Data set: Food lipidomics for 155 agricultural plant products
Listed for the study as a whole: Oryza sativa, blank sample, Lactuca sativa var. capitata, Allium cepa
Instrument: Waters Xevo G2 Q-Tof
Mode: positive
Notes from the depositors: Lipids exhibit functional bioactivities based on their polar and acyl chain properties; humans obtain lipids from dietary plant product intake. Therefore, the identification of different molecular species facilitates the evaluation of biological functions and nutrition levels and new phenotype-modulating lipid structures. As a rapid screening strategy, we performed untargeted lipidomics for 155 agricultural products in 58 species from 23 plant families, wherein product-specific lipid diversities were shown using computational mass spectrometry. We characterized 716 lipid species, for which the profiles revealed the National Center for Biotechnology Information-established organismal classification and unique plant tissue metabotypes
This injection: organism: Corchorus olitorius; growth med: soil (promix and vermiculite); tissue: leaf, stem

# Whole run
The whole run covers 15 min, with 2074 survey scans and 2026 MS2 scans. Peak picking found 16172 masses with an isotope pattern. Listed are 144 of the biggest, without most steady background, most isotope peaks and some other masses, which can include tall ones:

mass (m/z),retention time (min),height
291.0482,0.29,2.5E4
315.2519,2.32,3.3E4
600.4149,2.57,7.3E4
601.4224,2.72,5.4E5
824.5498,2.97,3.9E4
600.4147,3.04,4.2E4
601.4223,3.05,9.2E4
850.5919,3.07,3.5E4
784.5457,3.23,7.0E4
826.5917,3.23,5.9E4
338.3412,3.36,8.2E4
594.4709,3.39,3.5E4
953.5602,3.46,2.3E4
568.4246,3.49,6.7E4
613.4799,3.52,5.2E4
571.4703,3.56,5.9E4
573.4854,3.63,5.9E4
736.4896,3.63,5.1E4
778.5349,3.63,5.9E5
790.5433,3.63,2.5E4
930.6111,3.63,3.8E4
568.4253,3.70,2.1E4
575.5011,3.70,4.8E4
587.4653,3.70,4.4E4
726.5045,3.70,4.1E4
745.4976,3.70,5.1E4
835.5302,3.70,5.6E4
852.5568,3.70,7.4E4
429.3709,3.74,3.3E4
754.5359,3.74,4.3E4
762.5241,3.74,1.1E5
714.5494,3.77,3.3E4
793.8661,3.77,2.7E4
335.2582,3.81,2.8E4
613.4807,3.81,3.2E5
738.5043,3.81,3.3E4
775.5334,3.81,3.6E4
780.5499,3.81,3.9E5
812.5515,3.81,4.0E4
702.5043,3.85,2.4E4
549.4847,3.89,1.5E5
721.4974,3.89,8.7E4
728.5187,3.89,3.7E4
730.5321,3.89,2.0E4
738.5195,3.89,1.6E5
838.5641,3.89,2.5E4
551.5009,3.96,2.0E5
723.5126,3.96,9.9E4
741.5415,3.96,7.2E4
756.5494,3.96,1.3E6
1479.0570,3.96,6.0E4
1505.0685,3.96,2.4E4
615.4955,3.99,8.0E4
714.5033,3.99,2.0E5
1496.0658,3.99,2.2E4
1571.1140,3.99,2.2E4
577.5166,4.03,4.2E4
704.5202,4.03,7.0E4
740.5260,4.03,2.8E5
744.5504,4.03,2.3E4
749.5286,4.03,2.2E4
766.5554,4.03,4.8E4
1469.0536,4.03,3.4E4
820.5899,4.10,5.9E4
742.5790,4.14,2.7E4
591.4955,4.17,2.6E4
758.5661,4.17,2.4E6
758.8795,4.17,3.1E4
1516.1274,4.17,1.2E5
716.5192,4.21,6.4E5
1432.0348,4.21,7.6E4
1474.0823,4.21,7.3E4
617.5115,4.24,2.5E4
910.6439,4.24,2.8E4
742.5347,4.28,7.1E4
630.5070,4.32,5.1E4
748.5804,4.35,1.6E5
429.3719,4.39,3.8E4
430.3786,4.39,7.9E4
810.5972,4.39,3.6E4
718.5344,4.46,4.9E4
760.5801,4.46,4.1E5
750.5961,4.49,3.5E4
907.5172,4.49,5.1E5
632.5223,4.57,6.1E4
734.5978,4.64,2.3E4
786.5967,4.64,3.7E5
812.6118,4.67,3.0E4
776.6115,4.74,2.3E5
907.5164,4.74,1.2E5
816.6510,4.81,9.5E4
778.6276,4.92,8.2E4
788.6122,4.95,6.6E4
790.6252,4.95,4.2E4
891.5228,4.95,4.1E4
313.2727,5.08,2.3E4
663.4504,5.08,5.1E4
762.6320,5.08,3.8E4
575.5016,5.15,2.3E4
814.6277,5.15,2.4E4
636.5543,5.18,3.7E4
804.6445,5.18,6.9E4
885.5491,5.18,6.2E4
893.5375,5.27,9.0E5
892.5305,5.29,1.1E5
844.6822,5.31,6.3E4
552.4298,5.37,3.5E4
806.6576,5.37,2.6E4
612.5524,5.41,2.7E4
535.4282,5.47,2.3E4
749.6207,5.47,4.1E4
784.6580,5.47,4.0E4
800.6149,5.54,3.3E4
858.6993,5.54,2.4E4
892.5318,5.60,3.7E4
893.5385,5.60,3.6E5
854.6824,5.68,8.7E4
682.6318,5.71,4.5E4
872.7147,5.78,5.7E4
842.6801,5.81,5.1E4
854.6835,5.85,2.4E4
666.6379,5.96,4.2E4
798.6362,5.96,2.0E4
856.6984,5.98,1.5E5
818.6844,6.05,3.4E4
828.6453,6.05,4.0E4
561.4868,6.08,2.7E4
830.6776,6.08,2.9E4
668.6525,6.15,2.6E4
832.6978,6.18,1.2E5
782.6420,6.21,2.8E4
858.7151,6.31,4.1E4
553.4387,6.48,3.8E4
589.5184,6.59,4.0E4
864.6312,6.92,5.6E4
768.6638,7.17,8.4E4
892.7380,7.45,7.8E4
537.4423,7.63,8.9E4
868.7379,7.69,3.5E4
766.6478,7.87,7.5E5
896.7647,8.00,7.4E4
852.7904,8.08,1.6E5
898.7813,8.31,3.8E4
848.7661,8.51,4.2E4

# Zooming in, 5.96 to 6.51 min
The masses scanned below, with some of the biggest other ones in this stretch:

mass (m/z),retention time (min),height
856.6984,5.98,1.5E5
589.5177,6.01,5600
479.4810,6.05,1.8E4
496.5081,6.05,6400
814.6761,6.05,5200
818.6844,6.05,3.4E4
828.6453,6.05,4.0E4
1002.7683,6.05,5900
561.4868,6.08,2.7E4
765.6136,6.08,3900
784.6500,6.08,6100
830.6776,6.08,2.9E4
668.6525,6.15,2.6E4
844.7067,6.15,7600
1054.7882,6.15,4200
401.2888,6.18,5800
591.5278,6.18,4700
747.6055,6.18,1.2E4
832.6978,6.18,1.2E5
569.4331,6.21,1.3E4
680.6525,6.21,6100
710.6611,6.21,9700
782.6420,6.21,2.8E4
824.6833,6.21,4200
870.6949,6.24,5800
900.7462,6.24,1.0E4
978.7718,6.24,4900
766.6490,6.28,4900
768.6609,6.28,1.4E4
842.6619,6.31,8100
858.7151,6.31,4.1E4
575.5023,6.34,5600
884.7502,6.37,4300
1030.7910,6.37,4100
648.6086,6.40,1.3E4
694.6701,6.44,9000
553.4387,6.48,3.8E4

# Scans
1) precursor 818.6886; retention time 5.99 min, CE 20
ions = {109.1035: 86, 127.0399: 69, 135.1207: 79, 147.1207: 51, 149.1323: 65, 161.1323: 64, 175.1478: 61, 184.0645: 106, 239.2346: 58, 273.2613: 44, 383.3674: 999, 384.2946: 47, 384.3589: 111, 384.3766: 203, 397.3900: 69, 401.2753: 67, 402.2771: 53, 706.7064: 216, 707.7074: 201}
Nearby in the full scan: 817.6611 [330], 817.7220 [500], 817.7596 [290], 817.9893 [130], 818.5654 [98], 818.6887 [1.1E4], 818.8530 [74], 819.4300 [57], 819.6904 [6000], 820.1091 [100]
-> [M+NH4]+ of C50H88O7; a weak lead is CCCCCCCCCCCCCCCC(=O)OCC1OC(OC2CCC3(C)C(=CCC4C3CCC3(C)C(C(C)CCC(C)C(C)C)CCC43)C2)C(O)C(O)C1O or something close to it. Estimated probability 0.69. Class: Steroids and steroid derivatives. This scan alone may not settle the call.
Chance of each structure for C50H88O7 [M+NH4]+:
  CCCCCCCCCCCCCCCC(=O)OCC1OC(OC2CCC3(C)C(=CCC4C3CCC3(C)C(C(C)CCC(C)C(C)C)CCC43)C2)C(O)C(O)C1O (35%)
  not listed (65%)
Peak assignments:
  127.0399: C6H7O3+
  149.1323: C11H17+
  161.1323: C12H17+
  175.1478: C13H19+
  383.3674: C28H47+
  384.3766: C28H48+•

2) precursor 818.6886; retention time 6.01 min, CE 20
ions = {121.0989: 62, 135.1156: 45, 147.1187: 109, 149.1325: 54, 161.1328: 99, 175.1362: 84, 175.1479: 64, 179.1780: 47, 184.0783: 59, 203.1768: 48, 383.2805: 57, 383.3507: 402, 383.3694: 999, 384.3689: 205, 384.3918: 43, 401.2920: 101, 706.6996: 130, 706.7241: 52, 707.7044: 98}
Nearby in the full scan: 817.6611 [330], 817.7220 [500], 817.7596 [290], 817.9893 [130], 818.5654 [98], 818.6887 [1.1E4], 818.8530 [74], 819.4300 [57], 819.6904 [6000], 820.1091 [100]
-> [M+NH4]+ of C50H88O7; a weak lead is CCCCCCCCCCCCCCCC(=O)OCC1OC(OC2CCC3(C)C(=CCC4C3CCC3(C)C(C(C)CCC(C)C(C)C)CCC43)C2)C(O)C(O)C1O or something close to it. Estimated probability 0.69. Class: Steroids and steroid derivatives. This scan alone may not settle the call.
Chance of each structure for C50H88O7 [M+NH4]+:
  CCCCCCCCCCCCCCCC(=O)OCC1OC(OC2CCC3(C)C(=CCC4C3CCC3(C)C(C(C)CCC(C)C(C)C)CCC43)C2)C(O)C(O)C1O (39%)
  not listed (61%)
Peak assignments:
  149.1325: C11H17+
  161.1328: C12H17+
  175.1479: C13H19+
  383.2805: C22H39O5+
  383.3507: C24H47O3+
  383.3694: C28H47+

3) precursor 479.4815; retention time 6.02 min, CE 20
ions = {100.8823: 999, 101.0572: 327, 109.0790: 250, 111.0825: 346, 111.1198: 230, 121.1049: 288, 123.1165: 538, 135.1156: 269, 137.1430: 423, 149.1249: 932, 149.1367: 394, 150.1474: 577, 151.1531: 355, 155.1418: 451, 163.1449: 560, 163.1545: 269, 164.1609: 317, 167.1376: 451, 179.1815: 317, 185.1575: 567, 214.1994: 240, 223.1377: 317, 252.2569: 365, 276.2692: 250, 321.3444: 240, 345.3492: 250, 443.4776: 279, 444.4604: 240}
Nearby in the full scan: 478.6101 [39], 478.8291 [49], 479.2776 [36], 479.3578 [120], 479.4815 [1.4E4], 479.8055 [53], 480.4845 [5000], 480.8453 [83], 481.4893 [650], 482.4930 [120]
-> Fragments with one fitting formula: 163.1545 C6H19N4O+, 123.1165 C9H15+.

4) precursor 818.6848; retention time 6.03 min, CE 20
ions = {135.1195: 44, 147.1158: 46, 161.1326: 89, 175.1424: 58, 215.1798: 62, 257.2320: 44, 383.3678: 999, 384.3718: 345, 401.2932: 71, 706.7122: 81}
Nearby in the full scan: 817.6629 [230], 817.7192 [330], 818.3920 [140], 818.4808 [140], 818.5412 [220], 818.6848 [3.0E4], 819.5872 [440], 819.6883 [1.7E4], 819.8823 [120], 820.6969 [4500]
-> [M+NH4]+ of C50H88O7; a weak lead is CCCCCCCCCCCCCCCC(=O)OCC1OC(OC2CCC3(C)C(=CCC4C3CCC3(C)C(C(C)CCC(C)C(C)C)CCC43)C2)C(O)C(O)C1O or something close to it. Estimated probability 0.69. Class: Steroids and steroid derivatives. This scan alone may not settle the call.
Chance of each structure for C50H88O7 [M+NH4]+:
  CCCCCCCCCCCCCCCC(=O)OCC1OC(OC2CCC3(C)C(=CCC4C3CCC3(C)C(C(C)CCC(C)C(C)C)CCC43)C2)C(O)C(O)C1O (39%)
  not listed (61%)
Peak assignments:
  161.1326: C12H17+
  215.1798: C16H23+
  383.3678: C28H47+

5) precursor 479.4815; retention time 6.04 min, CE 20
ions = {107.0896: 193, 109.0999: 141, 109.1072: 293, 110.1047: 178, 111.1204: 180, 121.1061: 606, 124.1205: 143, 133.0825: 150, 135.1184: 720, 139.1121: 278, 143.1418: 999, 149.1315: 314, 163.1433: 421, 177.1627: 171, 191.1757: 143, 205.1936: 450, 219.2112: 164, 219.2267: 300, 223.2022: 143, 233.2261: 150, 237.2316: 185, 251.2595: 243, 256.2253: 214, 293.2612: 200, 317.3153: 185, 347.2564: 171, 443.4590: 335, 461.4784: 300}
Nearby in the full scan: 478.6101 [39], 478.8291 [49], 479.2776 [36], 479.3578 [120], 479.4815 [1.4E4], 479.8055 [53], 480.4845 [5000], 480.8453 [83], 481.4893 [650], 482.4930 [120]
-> Best ion formula, uncertain: C32H63O2+. Some main peaks are unassigned, so the spectrum may be mixed.

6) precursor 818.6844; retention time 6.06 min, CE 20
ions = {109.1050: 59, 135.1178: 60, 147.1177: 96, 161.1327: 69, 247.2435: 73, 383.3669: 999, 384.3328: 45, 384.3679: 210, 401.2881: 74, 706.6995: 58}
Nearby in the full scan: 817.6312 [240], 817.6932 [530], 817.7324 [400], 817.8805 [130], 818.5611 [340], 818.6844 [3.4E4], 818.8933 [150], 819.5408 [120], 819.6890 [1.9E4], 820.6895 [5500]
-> [M+NH4]+ of C50H88O7; a weak lead is CCCCCCCCCCCCCCCC(=O)OCC1OC(OC2CCC3(C)C(=CCC4C3CCC3(C)C(C(C)CCC(C)C(C)C)CCC43)C2)C(O)C(O)C1O or something close to it. Estimated probability 0.69. Class: Steroids and steroid derivatives. This scan alone may not settle the call.
Chance of each structure for C50H88O7 [M+NH4]+:
  CCCCCCCCCCCCCCCC(=O)OCC1OC(OC2CCC3(C)C(=CCC4C3CCC3(C)C(C(C)CCC(C)C(C)C)CCC43)C2)C(O)C(O)C1O (39%)
  not listed (61%)
Peak assignments:
  147.1177: C11H15+
  161.1327: C12H17+
  247.2435: C18H31+
  383.3669: C28H47+
  401.2881: C22H41O6+

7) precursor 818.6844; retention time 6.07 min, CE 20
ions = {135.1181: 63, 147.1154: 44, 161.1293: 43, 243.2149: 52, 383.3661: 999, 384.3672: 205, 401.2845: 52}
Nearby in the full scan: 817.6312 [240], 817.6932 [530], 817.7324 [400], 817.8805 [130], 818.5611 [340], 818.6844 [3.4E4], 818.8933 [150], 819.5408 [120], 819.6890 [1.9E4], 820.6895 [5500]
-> [M+NH4]+ of C50H88O7; a weak lead is CCCCCCCCCCCCCCCC(=O)OCC1OC(OC2CCC3(C)C(=CCC4C3CCC3(C)C(C(C)CCC(C)C(C)C)CCC43)C2)C(O)C(O)C1O or something close to it. Estimated probability 0.69. Class: Steroids and steroid derivatives. This scan alone may not settle the call.
Chance of each structure for C50H88O7 [M+NH4]+:
  CCCCCCCCCCCCCCCC(=O)OCC1OC(OC2CCC3(C)C(=CCC4C3CCC3(C)C(C(C)CCC(C)C(C)C)CCC43)C2)C(O)C(O)C1O (39%)
  not listed (61%)
Peak assignments:
  383.3661: C28H47+
  401.2845: C29H37O+

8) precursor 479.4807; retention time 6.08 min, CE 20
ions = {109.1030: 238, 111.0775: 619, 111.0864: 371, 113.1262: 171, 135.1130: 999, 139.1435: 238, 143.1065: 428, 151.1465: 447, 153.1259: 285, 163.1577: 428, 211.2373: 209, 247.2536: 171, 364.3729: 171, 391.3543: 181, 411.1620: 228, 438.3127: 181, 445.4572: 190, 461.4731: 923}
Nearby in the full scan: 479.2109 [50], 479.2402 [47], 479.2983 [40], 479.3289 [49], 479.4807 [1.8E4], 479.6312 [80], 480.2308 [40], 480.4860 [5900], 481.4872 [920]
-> Best ion formula, uncertain: C32H63O2+. Some main peaks are unassigned, so the spectrum may be mixed.

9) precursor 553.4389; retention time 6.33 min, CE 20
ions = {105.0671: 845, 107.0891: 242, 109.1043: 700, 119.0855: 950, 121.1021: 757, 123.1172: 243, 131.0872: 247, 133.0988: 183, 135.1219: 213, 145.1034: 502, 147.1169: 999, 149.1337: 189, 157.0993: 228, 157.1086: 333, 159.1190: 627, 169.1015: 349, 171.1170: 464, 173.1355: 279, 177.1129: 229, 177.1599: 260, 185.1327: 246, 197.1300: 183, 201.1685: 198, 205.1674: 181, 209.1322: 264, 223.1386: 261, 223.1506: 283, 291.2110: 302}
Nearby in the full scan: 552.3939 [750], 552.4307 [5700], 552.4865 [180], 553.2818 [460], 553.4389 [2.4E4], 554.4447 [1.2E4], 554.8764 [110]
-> Best ion formula, uncertain: C40H57O+. Some main peaks are unassigned, so the spectrum may be mixed.

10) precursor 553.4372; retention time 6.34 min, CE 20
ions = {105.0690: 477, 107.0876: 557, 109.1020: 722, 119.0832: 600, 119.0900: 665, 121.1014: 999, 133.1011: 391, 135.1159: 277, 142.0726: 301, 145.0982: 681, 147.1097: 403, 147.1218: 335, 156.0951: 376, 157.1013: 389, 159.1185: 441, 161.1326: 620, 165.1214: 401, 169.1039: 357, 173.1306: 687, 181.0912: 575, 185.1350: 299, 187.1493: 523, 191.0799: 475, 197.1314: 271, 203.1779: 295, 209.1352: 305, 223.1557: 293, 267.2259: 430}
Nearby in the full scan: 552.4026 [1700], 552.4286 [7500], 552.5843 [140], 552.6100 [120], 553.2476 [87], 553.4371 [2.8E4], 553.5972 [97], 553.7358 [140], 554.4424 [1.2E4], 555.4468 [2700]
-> Best ion formula, uncertain: C40H57O+. Some main peaks are unassigned, so the spectrum may be mixed.

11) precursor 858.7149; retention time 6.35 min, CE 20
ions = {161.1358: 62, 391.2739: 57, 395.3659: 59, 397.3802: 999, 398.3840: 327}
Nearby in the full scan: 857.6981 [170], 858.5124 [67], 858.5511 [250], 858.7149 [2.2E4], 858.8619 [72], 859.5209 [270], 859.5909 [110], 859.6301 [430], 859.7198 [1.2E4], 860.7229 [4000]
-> Ion formula C53H96NO7+; adduct and structure open. This scan alone may not settle the call.

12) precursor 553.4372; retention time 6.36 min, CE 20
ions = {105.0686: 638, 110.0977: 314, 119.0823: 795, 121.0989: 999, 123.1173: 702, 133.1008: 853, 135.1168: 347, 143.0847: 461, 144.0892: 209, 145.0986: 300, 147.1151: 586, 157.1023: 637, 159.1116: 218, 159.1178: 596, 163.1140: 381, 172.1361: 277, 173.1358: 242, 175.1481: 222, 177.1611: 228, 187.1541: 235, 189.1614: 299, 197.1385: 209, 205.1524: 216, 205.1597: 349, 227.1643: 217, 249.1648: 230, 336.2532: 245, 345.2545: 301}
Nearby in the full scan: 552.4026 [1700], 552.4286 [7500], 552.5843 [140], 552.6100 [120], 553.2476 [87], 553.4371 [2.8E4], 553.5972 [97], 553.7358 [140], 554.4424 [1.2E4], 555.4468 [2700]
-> Best ion formula, uncertain: C40H57O+. This scan alone may not settle the call. Some main peaks are unassigned, so the spectrum may be mixed.

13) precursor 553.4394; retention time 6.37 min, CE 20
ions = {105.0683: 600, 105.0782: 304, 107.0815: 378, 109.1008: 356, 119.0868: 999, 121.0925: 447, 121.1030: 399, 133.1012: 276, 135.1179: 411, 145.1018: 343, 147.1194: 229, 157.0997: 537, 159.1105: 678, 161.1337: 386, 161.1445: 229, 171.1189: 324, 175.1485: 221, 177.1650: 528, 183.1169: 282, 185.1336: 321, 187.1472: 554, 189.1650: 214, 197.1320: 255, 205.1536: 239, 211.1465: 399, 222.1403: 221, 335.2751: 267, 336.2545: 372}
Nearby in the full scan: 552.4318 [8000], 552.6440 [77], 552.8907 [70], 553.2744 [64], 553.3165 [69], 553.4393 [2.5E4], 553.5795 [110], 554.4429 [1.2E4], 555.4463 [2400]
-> Best ion formula, uncertain: C40H57O+. This scan alone may not settle the call.

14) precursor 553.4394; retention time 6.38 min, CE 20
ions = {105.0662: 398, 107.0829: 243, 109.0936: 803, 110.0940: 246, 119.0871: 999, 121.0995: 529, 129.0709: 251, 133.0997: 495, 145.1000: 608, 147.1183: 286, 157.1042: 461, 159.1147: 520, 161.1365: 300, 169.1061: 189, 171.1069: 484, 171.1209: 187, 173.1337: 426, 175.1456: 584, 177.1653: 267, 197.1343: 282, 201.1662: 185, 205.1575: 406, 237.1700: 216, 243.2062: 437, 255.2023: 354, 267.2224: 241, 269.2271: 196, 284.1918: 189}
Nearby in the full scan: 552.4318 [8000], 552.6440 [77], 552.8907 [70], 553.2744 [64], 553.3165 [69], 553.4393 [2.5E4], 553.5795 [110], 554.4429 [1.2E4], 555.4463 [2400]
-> Best ion formula, uncertain: C40H57O+. This scan alone may not settle the call. Some main peaks are unassigned, so the spectrum may be mixed.

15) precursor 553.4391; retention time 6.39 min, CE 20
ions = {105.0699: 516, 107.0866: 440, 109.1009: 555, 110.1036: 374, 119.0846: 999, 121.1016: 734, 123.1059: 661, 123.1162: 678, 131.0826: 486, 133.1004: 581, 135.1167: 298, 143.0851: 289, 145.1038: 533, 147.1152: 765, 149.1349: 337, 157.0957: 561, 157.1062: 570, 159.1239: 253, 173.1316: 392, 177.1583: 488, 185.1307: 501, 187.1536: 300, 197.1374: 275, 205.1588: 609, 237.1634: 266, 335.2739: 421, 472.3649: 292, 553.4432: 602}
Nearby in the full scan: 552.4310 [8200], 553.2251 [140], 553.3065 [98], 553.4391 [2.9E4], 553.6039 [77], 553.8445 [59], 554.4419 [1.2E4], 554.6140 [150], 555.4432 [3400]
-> Best ion formula, uncertain: C40H57O+. Some main peaks are unassigned, so the spectrum may be mixed.

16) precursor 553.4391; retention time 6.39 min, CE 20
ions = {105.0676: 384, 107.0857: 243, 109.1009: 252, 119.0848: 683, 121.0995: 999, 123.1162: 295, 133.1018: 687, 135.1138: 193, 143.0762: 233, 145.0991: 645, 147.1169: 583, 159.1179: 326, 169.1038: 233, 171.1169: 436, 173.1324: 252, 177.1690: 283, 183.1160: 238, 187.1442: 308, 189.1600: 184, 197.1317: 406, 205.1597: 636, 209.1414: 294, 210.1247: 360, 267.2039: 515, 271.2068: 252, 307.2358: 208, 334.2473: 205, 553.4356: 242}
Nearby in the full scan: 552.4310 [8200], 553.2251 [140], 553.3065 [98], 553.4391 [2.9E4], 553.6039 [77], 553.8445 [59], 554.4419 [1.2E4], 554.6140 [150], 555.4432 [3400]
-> Best ion formula, uncertain: C40H57O+. Some main peaks are unassigned, so the spectrum may be mixed.

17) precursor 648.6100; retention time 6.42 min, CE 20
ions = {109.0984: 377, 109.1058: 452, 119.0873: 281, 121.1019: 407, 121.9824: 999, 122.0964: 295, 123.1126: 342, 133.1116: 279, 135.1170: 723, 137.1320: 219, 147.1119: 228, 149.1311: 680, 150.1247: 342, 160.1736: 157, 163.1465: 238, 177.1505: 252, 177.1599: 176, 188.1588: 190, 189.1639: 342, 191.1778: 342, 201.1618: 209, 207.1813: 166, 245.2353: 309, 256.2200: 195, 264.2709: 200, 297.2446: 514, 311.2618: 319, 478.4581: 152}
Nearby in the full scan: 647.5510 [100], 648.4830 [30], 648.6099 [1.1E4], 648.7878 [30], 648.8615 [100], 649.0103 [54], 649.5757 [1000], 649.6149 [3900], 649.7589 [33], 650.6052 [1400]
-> Fragments with one fitting formula: 147.1119 C6H15N2O2+, 137.1320 C10H17+, 122.0964 C8H12N+.

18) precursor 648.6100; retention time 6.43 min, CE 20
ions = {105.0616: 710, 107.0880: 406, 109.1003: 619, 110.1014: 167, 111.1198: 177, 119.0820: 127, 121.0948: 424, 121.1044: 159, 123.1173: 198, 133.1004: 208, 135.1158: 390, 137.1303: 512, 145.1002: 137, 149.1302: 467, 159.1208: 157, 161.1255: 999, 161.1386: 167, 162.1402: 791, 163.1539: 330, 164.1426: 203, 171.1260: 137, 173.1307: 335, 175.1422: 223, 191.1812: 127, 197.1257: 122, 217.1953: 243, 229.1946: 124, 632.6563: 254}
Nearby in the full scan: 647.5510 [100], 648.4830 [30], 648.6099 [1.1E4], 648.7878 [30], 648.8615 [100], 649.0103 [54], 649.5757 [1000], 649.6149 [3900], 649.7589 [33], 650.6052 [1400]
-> Fragments with one fitting formula: 164.1426 C11H18N+, 133.1004 C10H13+, 123.1173 C9H15+, 109.1003 C8H13+.

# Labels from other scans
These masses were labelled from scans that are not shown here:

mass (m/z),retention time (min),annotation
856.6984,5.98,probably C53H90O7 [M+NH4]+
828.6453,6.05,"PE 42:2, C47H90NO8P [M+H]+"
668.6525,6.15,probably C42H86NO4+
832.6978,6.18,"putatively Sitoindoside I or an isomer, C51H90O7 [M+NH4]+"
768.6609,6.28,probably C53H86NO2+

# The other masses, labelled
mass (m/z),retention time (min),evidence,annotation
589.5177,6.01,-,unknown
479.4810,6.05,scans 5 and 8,tentatively C32H63O2+ (the spectrum may be mixed)
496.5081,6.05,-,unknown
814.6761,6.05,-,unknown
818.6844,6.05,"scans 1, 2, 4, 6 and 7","tentatively CCCCCCCCCCCCCCCC(=O)OCC1OC(OC2CCC3(C)C(=CCC4C3CCC3(C)C(C(C)CCC(C)C(C)C)CCC43)C2)C(O)C(O)C1O or an isomer, C50H88O7 [M+NH4]+"
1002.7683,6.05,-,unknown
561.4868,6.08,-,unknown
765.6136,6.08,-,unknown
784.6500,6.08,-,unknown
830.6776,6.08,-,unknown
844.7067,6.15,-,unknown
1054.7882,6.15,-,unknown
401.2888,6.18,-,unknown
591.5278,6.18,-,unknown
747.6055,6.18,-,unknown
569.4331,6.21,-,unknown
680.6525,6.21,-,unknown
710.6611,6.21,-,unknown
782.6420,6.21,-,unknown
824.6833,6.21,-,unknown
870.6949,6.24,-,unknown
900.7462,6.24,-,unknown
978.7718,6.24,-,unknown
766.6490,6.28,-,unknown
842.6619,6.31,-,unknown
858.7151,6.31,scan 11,probably C53H96NO7+
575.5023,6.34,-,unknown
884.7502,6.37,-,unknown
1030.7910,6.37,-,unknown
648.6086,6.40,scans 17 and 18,unknown
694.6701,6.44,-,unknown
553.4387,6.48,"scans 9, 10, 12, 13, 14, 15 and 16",tentatively C40H57O+ (the spectrum may be mixed)